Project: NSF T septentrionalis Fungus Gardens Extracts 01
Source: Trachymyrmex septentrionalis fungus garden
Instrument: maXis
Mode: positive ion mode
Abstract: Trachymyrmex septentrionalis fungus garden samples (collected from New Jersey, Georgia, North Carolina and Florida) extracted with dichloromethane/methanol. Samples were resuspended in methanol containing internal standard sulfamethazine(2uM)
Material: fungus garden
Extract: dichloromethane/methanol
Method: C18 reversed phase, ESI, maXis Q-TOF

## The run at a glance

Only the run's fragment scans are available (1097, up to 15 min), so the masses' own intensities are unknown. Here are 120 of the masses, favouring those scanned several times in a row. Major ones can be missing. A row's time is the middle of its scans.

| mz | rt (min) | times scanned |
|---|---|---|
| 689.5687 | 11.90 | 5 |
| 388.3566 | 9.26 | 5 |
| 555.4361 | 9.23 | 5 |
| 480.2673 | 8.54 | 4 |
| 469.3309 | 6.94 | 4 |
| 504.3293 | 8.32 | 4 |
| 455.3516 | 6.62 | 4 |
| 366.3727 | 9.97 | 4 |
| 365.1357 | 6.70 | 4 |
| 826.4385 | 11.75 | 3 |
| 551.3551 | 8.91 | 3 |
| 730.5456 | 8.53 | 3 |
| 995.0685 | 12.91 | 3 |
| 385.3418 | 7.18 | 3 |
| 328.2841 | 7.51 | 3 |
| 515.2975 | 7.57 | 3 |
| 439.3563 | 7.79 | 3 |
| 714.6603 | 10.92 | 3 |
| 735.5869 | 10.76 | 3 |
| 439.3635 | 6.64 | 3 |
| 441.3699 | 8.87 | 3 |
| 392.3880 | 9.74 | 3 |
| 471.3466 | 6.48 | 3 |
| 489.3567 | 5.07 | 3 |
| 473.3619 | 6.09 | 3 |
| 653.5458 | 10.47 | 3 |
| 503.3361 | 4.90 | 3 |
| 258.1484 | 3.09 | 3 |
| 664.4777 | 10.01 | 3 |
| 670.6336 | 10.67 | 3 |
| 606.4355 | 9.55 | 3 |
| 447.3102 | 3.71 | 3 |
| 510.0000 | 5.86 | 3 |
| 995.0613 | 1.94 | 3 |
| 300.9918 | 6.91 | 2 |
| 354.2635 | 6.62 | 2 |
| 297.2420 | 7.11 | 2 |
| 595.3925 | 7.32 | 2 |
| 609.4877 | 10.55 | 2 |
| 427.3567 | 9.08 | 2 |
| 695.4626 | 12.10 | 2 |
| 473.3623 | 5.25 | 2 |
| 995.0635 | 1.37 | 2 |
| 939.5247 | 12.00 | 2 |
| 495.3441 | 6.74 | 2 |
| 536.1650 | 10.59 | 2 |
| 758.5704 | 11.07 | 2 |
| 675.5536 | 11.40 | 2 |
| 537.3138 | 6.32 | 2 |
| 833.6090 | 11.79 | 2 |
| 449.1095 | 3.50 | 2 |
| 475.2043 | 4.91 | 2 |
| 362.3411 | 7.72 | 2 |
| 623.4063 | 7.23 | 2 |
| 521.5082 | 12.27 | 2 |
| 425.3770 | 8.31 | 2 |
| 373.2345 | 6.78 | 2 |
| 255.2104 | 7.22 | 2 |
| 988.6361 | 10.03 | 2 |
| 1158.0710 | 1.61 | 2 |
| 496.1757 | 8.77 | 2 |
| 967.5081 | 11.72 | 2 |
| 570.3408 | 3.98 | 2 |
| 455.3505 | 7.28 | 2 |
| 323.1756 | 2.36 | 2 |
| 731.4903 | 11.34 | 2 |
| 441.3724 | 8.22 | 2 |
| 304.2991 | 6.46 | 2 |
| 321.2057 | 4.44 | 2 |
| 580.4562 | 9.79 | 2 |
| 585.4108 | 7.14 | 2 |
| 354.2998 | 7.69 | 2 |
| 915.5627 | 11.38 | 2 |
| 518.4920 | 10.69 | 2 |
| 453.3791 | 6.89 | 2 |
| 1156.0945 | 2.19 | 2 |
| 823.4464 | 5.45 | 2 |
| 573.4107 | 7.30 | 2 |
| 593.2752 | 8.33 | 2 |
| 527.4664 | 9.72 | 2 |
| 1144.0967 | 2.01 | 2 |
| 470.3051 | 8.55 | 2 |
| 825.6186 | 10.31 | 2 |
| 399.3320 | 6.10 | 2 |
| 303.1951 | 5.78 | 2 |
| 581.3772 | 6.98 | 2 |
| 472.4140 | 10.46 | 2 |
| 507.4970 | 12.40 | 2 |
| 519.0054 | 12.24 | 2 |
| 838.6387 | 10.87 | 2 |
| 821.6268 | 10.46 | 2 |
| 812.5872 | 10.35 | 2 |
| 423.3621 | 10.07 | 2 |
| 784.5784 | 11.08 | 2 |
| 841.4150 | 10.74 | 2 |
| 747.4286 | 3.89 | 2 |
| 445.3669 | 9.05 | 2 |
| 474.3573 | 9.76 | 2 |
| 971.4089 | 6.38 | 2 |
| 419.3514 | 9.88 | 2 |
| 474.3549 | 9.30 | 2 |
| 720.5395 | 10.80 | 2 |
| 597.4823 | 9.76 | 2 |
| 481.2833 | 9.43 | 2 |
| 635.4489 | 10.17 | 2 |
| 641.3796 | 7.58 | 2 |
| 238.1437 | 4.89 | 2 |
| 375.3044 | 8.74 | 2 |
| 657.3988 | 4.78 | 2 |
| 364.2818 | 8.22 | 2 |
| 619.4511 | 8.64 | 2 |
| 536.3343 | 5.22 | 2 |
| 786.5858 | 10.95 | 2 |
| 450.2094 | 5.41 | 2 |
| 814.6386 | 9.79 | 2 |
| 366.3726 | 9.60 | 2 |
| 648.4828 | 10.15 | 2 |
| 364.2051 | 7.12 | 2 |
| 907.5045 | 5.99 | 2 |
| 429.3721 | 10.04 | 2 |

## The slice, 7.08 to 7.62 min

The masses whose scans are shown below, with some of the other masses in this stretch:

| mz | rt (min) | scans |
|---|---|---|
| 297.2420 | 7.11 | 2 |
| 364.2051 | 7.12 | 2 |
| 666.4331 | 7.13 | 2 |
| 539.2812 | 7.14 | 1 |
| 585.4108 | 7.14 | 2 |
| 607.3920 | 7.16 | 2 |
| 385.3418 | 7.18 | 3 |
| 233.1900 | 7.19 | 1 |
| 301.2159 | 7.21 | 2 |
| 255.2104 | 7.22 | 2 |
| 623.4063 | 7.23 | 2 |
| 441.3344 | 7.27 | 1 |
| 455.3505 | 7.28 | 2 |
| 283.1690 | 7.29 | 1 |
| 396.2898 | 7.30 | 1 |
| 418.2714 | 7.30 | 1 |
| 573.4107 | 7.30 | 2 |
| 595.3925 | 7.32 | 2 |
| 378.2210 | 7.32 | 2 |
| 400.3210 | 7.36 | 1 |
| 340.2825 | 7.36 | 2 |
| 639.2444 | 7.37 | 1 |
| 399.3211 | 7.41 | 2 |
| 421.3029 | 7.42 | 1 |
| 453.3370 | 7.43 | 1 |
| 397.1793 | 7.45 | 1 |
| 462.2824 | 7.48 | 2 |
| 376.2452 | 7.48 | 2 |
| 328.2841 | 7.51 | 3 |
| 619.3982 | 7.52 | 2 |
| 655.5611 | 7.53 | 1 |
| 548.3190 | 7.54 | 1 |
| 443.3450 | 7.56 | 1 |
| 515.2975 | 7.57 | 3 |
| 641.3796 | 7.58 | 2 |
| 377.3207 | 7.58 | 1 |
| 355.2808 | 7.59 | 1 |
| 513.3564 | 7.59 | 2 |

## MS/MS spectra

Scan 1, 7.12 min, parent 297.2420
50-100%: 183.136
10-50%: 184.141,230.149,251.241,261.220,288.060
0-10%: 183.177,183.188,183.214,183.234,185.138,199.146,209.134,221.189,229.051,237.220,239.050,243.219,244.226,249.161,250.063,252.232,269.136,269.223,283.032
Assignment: Ion formula probably C18H33O3+.

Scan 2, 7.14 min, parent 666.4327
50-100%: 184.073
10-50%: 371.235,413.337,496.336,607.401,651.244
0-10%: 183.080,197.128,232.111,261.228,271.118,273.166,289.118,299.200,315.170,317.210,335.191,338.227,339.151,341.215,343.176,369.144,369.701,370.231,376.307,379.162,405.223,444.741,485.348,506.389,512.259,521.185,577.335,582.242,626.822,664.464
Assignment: C33H65NO10P+; most likely C33H64NO10P as [M+H]+. No structure assigned. Confidence 0.78. Class: Glycerophospholipids.
Peak formulas, by exact mass: 512.259 C22H43NO10P+ | 485.348 C27H49O7+ | 405.223 C16H38O9P+ | 371.235 C20H36O4P+ | 343.176 C17H27O7+ | 317.210 C20H29O3+ | 315.170 C16H28O4P+ | 299.200 C20H27O2+ | 271.118 C13H19O6+ | 232.111 C17H14N+ | 184.073 C5H15NO4P+ | 183.080 C13H11O+

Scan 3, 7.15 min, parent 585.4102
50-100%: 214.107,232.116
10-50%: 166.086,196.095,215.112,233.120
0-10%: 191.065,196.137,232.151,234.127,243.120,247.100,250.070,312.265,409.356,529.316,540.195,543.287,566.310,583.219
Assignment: Ion formula probably C31H57N2O8+. This scan alone may not settle the call.

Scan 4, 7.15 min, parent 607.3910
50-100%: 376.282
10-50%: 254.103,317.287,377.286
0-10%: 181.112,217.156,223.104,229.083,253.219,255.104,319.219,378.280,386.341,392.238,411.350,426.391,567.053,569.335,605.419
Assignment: Ion formula probably C31H56N2NaO8+. Confidence 0.72. Class: Organooxygen compounds.
Peak formulas, by exact mass: 376.282 C21H39NNaO3+ | 254.103 C12H16NO5+
Ranked candidates for C31H56N2O8 [M+Na]+: N-Butylglucosamine ester derivative A, CCCCCCCCC=CCCCCCC(=O)NC(C(=O)OC1OC(CO)C(O)C(O)C1NC(=O)CCC)C(C)C: 18% | none of these: 82%

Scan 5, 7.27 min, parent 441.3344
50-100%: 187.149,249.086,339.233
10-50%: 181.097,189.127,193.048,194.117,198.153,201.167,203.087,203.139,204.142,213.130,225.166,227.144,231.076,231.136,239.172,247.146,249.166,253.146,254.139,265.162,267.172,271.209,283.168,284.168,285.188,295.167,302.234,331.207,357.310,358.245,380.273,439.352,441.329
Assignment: Ion formula probably C29H45O3+. This scan alone may not settle the call. Some main peaks are unassigned, so the spectrum may be mixed.

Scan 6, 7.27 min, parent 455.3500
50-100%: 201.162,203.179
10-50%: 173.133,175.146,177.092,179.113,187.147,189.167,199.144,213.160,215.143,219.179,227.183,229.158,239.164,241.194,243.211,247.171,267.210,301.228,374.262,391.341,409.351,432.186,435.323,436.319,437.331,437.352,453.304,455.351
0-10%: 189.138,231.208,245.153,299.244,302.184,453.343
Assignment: Ion formula probably C30H47O3+.

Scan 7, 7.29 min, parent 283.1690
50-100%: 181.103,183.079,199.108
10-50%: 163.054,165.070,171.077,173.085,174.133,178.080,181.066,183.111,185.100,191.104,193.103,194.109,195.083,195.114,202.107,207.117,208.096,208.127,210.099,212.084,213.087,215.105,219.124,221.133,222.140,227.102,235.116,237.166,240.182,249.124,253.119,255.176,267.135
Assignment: Ion formula probably C19H23O2+. Some main peaks are unassigned, so the spectrum may be mixed.

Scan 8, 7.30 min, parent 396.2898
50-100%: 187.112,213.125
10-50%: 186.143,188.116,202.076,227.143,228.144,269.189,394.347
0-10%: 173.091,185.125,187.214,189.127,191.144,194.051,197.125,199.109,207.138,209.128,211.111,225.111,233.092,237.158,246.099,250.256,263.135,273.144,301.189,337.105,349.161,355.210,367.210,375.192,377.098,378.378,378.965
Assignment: Ion formula probably C26H38NO2+. Confidence 0.88.
Peak formulas, by exact mass: 269.189 C19H25O+ | 227.143 C16H19O+ | 211.111 C15H15O+ | 207.138 C13H19O2+ | 191.144 C13H19O+ | 189.127 C13H17O+ | 187.112 C13H15O+

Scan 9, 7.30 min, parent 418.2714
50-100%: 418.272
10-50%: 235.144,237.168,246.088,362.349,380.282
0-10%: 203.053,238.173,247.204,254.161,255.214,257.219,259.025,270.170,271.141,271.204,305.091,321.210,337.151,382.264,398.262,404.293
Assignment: Ion formula probably C26H37NNaO2+. Another ion of the same compound would help confirm this.

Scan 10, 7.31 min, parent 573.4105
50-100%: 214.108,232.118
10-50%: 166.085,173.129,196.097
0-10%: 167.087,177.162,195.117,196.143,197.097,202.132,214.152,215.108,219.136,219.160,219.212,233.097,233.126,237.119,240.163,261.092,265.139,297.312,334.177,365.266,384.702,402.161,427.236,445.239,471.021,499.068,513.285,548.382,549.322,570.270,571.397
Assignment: Ion formula probably C30H57N2O8+. Confidence 0.71.
Peak formulas, by exact mass: 232.118 C10H18NO5+ | 214.108 C10H16NO4+ | 197.097 C14H13O+ | 196.097 C10H14NO3+ | 173.129 C8H17N2O2+ | 166.085 C9H12NO2+
Ranked candidates for C30H56N2O8 [M+H]+: CCCCCCCCCCCCCCC(=O)NC(C(=O)OC1OC(CO)C(O)C(O)C1NC(=O)CCC)C(C)C: 38% | none of these: 62%

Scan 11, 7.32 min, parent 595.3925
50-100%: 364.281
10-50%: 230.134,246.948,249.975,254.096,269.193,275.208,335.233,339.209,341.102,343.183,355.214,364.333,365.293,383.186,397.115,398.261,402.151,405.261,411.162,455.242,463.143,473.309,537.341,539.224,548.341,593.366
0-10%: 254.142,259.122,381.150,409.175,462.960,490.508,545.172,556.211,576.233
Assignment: Ion formula probably C30H56N2NaO8+.

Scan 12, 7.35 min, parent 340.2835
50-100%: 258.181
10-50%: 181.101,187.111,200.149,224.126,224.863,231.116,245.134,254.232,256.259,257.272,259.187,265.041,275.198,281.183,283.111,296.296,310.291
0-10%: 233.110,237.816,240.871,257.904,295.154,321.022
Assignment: Ion formula probably C20H38NO3+. This scan alone may not settle the call.

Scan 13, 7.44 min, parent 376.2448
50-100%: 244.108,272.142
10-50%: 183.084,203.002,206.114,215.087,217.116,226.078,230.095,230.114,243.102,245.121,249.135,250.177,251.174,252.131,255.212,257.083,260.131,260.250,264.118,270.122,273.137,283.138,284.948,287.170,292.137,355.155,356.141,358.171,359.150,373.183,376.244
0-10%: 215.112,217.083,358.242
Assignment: Ion formula probably C20H35NNaO4+. This scan alone may not settle the call. Some main peaks are unassigned, so the spectrum may be mixed.

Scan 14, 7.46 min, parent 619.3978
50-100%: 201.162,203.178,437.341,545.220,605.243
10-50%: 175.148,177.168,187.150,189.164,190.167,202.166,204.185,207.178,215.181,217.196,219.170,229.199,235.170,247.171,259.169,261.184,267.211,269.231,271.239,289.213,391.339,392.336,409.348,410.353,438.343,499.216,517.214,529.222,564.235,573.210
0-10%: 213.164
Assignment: The ion is C39H55O6+. Some main peaks are unassigned, so the spectrum may be mixed.

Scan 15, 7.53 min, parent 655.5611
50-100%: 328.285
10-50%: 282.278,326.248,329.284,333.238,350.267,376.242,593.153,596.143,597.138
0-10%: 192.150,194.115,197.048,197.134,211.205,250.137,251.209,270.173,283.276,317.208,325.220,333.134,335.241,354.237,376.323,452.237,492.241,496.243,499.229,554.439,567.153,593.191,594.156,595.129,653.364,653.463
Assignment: Ion formula probably C38H75N2O6+. Confidence 0.67.
Peak formulas, by exact mass: 554.439 C32H60NO6+ | 333.238 C16H33N2O5+ | 329.284 C23H37O+ | 328.285 C19H38NO3+ | 326.248 C22H32NO+ | 317.208 C15H29N2O5+ | 282.278 C18H36NO+ | 211.205 C14H27O+

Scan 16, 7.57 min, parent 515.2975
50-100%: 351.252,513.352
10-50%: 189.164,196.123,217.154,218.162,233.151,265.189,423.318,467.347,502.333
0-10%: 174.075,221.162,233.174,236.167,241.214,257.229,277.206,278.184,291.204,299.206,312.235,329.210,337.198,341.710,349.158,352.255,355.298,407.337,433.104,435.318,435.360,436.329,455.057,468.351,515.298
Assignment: Ion formula probably C28H44NaO7+. This scan alone may not settle the call.

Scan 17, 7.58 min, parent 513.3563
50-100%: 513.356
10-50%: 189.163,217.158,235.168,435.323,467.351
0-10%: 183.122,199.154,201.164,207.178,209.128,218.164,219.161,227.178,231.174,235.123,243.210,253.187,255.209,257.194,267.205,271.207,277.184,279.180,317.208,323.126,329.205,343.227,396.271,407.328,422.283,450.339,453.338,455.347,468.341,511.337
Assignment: The ion is C32H49O5+.

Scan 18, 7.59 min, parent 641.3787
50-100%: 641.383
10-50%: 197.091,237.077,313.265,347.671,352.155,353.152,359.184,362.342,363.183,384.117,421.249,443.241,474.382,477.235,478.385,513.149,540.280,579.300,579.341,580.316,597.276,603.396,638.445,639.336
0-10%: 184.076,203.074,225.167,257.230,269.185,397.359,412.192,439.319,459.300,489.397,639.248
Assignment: Ion formula probably C39H54NaO6+. Another ion of the same compound would help confirm this.

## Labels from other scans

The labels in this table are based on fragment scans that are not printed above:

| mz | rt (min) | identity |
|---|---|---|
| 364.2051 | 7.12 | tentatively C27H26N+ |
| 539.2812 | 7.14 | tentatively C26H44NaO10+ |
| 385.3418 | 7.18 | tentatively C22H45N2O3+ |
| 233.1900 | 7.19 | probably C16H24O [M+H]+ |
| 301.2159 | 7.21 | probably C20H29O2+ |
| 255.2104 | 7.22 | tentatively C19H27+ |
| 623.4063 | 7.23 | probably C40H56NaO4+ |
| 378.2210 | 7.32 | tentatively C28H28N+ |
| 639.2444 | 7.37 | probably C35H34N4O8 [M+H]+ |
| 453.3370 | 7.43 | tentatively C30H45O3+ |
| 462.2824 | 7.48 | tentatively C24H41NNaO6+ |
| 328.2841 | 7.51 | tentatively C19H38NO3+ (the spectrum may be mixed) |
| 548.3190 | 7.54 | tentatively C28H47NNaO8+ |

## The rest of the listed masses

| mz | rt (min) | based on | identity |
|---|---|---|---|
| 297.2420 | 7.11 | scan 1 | tentatively C18H33O3+ |
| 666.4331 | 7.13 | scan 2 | probably C33H64NO10P [M+H]+ |
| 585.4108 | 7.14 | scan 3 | tentatively C31H57N2O8+ |
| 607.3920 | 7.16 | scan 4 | tentatively C31H56N2NaO8+ |
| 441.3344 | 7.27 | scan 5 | tentatively C29H45O3+ (the spectrum may be mixed) |
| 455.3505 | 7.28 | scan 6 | tentatively C30H47O3+ |
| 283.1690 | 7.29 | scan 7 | tentatively C19H23O2+ (the spectrum may be mixed) |
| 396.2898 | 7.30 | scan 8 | tentatively C26H38NO2+ |
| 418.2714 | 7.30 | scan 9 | tentatively C26H37NNaO2+ |
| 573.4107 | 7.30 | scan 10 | tentatively C30H57N2O8+ |
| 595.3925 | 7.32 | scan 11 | tentatively C30H56N2NaO8+ |
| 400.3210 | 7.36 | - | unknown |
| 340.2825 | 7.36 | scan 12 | tentatively C20H38NO3+ |
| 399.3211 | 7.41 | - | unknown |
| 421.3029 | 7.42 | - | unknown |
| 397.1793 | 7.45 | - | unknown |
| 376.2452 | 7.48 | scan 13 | tentatively C20H35NNaO4+ (the spectrum may be mixed) |
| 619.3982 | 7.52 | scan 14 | probably C39H55O6+ (the spectrum may be mixed) |
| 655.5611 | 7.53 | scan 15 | tentatively C38H75N2O6+ |
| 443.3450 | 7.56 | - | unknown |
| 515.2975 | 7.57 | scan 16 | tentatively C28H44NaO7+ |
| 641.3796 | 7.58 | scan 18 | tentatively C39H54NaO6+ |
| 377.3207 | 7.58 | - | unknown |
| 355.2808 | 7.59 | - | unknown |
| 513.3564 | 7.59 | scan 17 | probably C32H49O5+ |